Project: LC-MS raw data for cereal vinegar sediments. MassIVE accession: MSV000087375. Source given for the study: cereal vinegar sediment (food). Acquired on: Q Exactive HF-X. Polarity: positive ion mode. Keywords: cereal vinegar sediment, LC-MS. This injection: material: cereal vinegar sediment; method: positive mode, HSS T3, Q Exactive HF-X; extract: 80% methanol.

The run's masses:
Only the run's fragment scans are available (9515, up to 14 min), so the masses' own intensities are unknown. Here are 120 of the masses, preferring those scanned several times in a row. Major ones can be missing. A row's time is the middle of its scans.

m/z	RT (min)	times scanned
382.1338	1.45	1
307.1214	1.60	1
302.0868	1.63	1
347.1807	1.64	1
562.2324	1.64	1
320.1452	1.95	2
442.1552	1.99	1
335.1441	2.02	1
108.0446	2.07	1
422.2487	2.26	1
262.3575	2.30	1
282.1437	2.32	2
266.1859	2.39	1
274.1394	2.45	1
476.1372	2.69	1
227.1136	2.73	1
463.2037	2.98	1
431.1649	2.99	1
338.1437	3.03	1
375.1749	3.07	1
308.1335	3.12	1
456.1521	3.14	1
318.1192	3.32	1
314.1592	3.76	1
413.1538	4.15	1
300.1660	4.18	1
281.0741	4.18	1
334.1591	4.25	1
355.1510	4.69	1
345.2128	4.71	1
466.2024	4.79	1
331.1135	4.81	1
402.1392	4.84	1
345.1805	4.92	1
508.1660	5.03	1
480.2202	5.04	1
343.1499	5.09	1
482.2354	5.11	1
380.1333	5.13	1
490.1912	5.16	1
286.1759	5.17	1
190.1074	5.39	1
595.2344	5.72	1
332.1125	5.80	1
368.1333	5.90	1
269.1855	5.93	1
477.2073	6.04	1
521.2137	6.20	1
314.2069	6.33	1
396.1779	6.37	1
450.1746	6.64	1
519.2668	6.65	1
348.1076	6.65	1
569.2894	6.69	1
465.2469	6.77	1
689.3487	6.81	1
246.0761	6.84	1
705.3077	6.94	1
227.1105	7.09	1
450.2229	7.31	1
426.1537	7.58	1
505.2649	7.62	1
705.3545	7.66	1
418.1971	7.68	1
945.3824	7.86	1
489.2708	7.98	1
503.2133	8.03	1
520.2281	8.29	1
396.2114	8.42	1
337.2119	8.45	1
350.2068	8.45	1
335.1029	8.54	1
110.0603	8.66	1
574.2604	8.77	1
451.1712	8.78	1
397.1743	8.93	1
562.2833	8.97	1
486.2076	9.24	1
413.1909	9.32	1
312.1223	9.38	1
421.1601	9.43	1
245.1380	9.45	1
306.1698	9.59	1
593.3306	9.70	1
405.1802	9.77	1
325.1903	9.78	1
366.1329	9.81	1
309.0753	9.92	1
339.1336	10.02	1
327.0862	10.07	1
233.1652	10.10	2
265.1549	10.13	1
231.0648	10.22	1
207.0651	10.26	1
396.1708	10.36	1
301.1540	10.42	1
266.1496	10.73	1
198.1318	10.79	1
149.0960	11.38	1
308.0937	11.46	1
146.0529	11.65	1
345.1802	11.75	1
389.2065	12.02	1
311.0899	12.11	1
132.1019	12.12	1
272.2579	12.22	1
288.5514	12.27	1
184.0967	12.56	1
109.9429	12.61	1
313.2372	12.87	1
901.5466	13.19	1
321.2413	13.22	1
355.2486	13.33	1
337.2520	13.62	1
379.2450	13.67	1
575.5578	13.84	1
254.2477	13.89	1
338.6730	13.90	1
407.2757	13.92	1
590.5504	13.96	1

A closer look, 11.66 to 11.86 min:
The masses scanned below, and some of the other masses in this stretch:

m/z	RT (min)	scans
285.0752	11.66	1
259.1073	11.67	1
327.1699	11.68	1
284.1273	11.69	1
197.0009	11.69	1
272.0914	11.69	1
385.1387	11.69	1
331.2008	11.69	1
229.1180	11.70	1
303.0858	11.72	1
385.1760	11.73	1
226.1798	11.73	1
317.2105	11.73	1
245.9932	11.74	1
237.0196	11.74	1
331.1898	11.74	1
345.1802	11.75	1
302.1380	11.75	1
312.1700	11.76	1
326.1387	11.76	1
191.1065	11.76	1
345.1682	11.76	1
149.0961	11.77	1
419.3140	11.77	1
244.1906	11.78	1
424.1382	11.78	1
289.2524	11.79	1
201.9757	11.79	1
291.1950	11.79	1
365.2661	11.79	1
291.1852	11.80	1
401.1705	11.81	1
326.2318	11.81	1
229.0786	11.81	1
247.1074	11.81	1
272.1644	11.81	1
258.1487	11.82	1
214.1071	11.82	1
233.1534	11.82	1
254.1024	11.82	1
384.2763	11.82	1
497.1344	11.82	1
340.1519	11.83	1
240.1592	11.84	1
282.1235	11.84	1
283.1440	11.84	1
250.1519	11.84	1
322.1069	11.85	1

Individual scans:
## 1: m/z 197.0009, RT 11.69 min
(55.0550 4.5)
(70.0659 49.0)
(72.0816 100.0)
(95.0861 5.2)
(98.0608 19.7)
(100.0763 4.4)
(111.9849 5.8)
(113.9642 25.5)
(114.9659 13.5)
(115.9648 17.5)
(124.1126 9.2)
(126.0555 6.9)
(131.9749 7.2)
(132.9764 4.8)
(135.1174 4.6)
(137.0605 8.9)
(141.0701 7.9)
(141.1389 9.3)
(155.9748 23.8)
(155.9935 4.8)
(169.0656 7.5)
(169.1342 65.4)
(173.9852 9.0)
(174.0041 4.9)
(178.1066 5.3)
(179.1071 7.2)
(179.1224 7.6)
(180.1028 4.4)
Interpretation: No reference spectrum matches. No formula scored well.

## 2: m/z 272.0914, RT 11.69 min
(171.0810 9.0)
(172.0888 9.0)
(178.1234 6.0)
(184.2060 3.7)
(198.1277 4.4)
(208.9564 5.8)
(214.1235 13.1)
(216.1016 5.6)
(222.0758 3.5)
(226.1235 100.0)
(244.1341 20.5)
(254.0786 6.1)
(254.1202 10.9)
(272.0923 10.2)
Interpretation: Likely calcium adduct ion: CaC9H18N3O4+. (p = 0.52)

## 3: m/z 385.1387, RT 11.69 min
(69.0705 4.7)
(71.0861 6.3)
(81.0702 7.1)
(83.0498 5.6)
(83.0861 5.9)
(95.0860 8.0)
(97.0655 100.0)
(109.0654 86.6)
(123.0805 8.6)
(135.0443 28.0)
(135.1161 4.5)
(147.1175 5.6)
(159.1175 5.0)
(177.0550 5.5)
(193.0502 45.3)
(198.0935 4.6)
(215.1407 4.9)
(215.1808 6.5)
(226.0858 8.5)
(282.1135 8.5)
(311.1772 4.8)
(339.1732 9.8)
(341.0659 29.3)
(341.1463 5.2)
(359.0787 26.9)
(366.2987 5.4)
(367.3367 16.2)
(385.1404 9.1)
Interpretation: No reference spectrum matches. Formula candidates: C20H21N2O6+, score 0.32. Low-mass fragments fit 147.1175 C11H15+, 109.0654 C7H9O+, 97.0655 C6H9O+, 95.0860 C7H11+, 83.0861 C6H11+, 83.0498 C5H7O+, 81.0702 C6H9+, 71.0861 C5H11+.

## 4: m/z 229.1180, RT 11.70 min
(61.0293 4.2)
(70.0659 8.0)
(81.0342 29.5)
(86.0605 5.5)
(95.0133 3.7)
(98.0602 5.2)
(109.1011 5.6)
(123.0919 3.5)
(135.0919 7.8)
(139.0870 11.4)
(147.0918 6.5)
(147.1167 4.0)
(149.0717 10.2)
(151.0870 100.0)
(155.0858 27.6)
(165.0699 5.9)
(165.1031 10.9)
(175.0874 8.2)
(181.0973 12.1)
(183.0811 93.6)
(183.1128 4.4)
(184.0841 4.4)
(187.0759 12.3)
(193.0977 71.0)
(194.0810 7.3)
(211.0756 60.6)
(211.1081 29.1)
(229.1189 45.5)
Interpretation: C10H17N2O4+; most likely C10H16N2O4 as [M+H]+. No structure assigned. (p = 0.97). Likely class: Diazines.
Assigned peaks: m/z 229.1189 precursor | m/z 211.1081 C10H15N2O3+ (loss of H2O) | m/z 193.0977 C10H13N2O2+ (loss of 2 H2O) | m/z 183.1128 C9H15N2O2+ (loss of CH2O2) | m/z 181.0973 C9H13N2O2+ (loss of CH4O2) | m/z 175.0874 C10H11N2O+ (loss of 3 H2O) | m/z 165.1031 C9H13N2O+ (loss of CH2O2 + H2O) | m/z 151.0870 C8H11N2O+ (loss of C2H6O3) | m/z 149.0717 C8H9N2O+ | m/z 147.0918 C9H11N2+ | m/z 139.0870 C7H11N2O+ (loss of C3H6O3) | m/z 135.0919 C8H11N2+ (loss of C2H6O4) | m/z 109.1011 C8H13+ | m/z 98.0602 C5H8NO+ | m/z 86.0605 C4H8NO+ | m/z 81.0342 C5H5O+ | m/z 70.0659 C4H8N+ | m/z 61.0293 C2H5O2+

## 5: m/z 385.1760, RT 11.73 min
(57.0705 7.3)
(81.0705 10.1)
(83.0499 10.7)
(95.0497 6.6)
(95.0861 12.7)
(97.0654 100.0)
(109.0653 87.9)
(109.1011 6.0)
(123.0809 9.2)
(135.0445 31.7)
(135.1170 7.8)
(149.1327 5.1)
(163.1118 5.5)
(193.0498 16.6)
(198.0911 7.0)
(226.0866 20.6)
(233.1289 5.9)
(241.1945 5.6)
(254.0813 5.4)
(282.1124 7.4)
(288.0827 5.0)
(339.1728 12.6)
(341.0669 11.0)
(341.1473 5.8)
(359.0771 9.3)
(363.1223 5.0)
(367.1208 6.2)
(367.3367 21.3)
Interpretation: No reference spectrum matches. Formula candidates: C21H25N2O5+, score 0.72. The first would be C21H24N2O5 as [M+H]+. If C21H25N2O5+: fragment formulas: 339.1728 C20H23N2O3+, 254.0813 C15H12NO3+, 233.1289 C13H17N2O2+, 226.0866 C14H12NO2+, 193.0498 C10H9O4+, 163.1118 C11H15O+, 149.1327 C11H17+, 135.1170 C10H15+, 135.0445 C8H7O2+, 123.0809 C8H11O+, 109.1011 C8H13+, 109.0653 C7H9O+, 97.0654 C6H9O+, 95.0861 C7H11+, 95.0497 C6H7O+, 83.0499 C5H7O+, 81.0705 C6H9+, 57.0705 C4H9+. Losses from the precursor: CH2O2 to 339.1728.

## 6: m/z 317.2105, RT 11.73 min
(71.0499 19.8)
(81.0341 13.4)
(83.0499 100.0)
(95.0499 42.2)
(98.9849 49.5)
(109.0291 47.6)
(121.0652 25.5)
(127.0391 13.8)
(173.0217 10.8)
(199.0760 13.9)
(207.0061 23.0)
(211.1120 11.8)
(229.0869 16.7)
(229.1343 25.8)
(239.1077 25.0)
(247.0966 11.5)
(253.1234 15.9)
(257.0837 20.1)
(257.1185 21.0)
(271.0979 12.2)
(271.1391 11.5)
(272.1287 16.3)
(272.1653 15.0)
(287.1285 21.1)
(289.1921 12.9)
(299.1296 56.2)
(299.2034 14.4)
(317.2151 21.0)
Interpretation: C20H29O3+; most likely C20H28O3 as [M+H]+. No structure assigned. Much of the strong signal is not assigned to this ion.

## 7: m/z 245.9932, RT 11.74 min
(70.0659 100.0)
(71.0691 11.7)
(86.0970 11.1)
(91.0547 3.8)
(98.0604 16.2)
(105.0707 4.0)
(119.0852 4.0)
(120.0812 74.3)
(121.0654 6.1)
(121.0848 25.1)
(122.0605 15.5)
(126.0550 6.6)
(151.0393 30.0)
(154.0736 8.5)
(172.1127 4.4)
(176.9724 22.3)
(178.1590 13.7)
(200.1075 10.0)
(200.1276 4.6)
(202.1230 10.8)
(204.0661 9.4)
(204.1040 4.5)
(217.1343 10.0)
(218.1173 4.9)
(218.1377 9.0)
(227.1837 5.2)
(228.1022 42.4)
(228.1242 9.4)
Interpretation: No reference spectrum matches. No formula scored well.

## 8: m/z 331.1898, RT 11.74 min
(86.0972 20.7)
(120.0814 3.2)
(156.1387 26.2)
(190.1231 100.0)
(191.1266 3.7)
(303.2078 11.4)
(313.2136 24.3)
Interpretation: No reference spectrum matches. No formula scored well. Low-mass fragments fit 156.1387 C9H18NO+, 86.0972 C5H12N+.

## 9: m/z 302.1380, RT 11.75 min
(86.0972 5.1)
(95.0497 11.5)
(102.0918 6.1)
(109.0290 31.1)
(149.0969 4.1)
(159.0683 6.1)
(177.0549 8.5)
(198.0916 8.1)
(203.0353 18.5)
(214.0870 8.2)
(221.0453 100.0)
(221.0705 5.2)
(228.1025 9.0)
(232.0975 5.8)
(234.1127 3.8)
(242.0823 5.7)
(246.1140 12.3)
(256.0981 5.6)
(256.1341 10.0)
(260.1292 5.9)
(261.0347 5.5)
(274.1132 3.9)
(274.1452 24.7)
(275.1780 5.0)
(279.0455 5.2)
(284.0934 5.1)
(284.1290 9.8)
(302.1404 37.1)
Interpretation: Best ion formula, uncertain: C17H20NO4+. (p = 0.87).
Assigned peaks: m/z 302.1404 precursor | m/z 284.1290 C17H18NO3+ (loss of H2O) | m/z 274.1452 C16H20NO3+ (loss of CO) | m/z 260.1292 C15H18NO3+ (loss of C2H2O) | m/z 256.1341 C16H18NO2+ (loss of CH2O2) | m/z 256.0981 C15H14NO3+ (loss of C2H6O) | m/z 246.1140 C14H16NO3+ (loss of C3H4O) | m/z 242.0823 C14H12NO3+ (loss of C3H8O) | m/z 232.0975 C13H14NO3+ (loss of C4H6O) | m/z 228.1025 C14H14NO2+ (loss of C3H6O2) | m/z 214.0870 C13H12NO2+ (loss of C4H8O2) | m/z 203.0353 C11H7O4+ (loss of C6H13N) | m/z 198.0916 C13H12NO+ | m/z 177.0549 C10H9O3+ | m/z 149.0969 C10H13O+ | m/z 109.0290 C6H5O2+ | m/z 102.0918 C5H12NO+ | m/z 95.0497 C6H7O+ | m/z 86.0972 C5H12N+

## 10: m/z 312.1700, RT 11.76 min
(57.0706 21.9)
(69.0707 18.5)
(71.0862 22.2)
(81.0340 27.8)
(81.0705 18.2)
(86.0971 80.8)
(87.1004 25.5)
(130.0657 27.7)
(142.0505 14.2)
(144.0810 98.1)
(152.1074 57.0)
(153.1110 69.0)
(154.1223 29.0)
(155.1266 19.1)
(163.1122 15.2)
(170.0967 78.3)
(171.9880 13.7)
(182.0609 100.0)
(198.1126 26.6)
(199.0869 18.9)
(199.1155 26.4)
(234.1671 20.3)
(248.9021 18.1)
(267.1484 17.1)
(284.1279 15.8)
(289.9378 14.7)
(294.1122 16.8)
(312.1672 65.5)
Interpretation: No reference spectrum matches. Formula candidates: C18H22N3O2+, score 0.67. The first would be C18H21N3O2 as [M+H]+. If C18H22N3O2+: peaks explained: 199.0869 C12H11N2O+, 182.0609 C12H8NO+, 170.0967 C12H12N+, 163.1122 C11H15O+, 152.1074 C9H14NO+, 144.0810 C10H10N+, 130.0657 C9H8N+, 86.0971 C5H12N+, 81.0705 C6H9+, 81.0340 C5H5O+, 71.0862 C5H11+, 69.0707 C5H9+, 57.0706 C4H9+.

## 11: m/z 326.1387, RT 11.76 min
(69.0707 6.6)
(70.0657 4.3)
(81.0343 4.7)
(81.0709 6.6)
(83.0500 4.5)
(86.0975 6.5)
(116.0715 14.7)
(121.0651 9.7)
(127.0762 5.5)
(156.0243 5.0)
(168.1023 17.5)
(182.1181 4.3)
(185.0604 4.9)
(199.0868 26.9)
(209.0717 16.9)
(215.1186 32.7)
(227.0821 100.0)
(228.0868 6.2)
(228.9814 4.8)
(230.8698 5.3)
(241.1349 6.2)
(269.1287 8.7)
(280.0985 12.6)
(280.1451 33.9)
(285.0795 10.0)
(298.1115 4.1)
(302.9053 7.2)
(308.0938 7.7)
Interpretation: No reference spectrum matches. No formula scored well. Losses from the precursor: C2H6O to 280.0985. Low-mass fragments fit 127.0762 C7H11O2+, 121.0651 C8H9O+, 116.0715 C5H10NO2+, 69.0707 C5H9+.

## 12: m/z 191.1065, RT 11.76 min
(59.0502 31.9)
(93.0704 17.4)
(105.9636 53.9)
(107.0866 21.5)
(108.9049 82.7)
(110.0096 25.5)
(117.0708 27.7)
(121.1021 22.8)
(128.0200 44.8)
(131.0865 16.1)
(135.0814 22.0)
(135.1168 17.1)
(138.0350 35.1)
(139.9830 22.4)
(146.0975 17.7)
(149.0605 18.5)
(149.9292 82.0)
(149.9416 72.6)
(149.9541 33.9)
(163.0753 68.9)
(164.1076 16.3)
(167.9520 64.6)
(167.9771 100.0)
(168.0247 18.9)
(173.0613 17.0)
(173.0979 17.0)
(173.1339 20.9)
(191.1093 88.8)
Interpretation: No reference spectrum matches. No formula scored well. Losses from the precursor: H2O to 173.0979, C2H4 to 163.0753, C3H6 to 149.0605, C2H4O2 to 131.0865. Low-mass fragments fit 146.0975 C10H12N+, 135.0814 C9H11O+, 131.0865 C10H11+, 121.1021 C9H13+, 117.0708 C9H9+, 93.0704 C7H9+.

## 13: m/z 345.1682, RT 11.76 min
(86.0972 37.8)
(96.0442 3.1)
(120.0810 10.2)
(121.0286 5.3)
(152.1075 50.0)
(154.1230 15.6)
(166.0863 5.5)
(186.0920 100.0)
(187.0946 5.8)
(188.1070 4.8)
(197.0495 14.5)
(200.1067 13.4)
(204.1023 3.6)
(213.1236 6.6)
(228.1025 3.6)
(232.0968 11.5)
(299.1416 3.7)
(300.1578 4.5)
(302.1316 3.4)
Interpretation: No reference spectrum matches. No formula scored well. Low-mass fragments fit 154.1230 C9H16NO+, 152.1075 C9H14NO+, 120.0810 C8H10N+, 86.0972 C5H12N+.

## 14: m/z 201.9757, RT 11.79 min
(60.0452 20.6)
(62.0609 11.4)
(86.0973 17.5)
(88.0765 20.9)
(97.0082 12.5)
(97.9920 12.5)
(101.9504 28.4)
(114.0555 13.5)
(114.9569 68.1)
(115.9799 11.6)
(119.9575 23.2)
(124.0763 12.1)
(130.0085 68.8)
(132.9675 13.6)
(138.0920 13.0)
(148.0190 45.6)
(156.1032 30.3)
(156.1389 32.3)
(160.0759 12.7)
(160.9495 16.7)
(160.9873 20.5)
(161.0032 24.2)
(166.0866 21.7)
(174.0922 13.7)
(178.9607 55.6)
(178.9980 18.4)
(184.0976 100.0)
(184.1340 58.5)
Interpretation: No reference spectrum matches. No formula scored well.

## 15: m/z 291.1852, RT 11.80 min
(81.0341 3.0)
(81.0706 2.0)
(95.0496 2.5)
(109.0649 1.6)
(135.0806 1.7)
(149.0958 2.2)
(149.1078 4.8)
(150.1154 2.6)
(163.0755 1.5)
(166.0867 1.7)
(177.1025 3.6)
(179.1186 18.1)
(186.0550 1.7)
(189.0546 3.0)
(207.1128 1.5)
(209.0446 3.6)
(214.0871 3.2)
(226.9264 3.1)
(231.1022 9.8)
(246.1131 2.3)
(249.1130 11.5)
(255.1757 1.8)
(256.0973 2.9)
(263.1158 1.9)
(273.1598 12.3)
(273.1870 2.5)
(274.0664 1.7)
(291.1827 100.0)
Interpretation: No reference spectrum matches. No formula scored well. Low-mass fragments fit 149.1078 C9H13N2+, 81.0706 C6H9+, 81.0341 C5H5O+.

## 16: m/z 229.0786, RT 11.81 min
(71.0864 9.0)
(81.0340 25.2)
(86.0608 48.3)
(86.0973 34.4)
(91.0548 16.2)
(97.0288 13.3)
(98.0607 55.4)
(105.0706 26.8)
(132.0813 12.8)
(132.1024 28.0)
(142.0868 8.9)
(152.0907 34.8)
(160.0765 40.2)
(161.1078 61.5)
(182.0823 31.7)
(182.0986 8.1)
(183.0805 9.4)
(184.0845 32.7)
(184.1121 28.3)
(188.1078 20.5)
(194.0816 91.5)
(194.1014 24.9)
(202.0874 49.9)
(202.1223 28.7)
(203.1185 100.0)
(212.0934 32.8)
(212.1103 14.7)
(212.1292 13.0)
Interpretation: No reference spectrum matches. No formula scored well. Low-mass fragments fit 132.1024 C6H14NO2+, 98.0607 C5H8NO+, 91.0548 C7H7+, 86.0608 C4H8NO+.

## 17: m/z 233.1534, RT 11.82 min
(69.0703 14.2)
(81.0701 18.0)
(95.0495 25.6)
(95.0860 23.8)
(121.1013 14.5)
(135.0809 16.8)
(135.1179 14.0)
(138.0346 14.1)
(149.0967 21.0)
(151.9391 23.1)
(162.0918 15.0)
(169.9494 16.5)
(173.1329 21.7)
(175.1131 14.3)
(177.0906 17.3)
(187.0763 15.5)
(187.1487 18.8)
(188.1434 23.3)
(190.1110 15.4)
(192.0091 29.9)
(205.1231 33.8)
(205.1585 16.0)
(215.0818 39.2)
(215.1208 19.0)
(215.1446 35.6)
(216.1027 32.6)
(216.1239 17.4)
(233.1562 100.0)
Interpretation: Composition C15H21O2+; not identified further.

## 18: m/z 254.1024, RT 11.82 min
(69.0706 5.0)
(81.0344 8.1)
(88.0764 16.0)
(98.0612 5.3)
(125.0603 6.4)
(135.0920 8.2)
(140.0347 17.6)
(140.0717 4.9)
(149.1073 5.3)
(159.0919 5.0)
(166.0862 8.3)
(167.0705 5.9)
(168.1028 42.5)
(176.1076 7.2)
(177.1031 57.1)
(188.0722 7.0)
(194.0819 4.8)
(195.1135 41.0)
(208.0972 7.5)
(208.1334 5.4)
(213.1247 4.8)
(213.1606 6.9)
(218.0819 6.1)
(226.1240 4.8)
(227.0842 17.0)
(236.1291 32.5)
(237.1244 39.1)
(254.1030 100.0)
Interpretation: Best ion formula, uncertain: C12H16NO5+. This ion alone may not settle the call.

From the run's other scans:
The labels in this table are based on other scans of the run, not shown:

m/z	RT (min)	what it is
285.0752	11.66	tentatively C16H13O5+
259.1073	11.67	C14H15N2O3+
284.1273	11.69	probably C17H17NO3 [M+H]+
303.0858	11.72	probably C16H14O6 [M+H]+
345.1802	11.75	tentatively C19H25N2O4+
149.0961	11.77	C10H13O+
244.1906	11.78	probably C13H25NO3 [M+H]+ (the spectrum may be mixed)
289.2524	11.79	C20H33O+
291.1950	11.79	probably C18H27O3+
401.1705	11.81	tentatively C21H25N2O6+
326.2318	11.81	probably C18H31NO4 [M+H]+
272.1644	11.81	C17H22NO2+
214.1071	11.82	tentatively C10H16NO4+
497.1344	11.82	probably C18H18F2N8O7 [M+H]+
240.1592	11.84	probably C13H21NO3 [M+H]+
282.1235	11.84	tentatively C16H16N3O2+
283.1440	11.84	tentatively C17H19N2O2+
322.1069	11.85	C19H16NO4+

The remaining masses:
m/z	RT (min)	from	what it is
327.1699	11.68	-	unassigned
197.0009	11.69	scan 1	unassigned
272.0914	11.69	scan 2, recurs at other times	probably a calcium adduct ion (perhaps background, or a peak's tail)
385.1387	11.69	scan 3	unassigned
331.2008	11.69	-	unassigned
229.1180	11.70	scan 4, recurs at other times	probably C10H16N2O4 [M+H]+ (perhaps background, or a peak's tail)
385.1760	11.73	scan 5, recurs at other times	unassigned (perhaps background, or a peak's tail)
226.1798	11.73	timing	probably [M+H-H2O]+ of the molecule that gives 244.1906 (C13H25NO3)
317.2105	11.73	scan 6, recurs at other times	probably C20H28O3 [M+H]+ (the spectrum may be mixed) (perhaps background, or a peak's tail)
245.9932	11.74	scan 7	unassigned
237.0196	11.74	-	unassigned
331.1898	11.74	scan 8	unassigned
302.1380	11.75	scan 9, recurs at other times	tentatively C17H20NO4+ (perhaps background, or a peak's tail)
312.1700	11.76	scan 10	unassigned
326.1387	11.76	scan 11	unassigned
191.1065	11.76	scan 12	unassigned
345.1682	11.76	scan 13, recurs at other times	unassigned (perhaps background, or a peak's tail)
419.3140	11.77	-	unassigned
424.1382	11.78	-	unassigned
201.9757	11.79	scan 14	unassigned
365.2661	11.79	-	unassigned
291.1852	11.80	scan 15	unassigned
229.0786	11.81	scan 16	unassigned
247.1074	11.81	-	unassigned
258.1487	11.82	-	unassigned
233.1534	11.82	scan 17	probably C15H21O2+
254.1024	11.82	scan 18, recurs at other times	tentatively C12H16NO5+ (perhaps background, or a peak's tail)
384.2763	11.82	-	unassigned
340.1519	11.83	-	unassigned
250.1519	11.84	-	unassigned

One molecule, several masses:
- At 11.78 min, 2 masses probably come from one molecule, C13H25NO3: 244.1906 [M+H]+ and 226.1798 [M+H-H2O]+.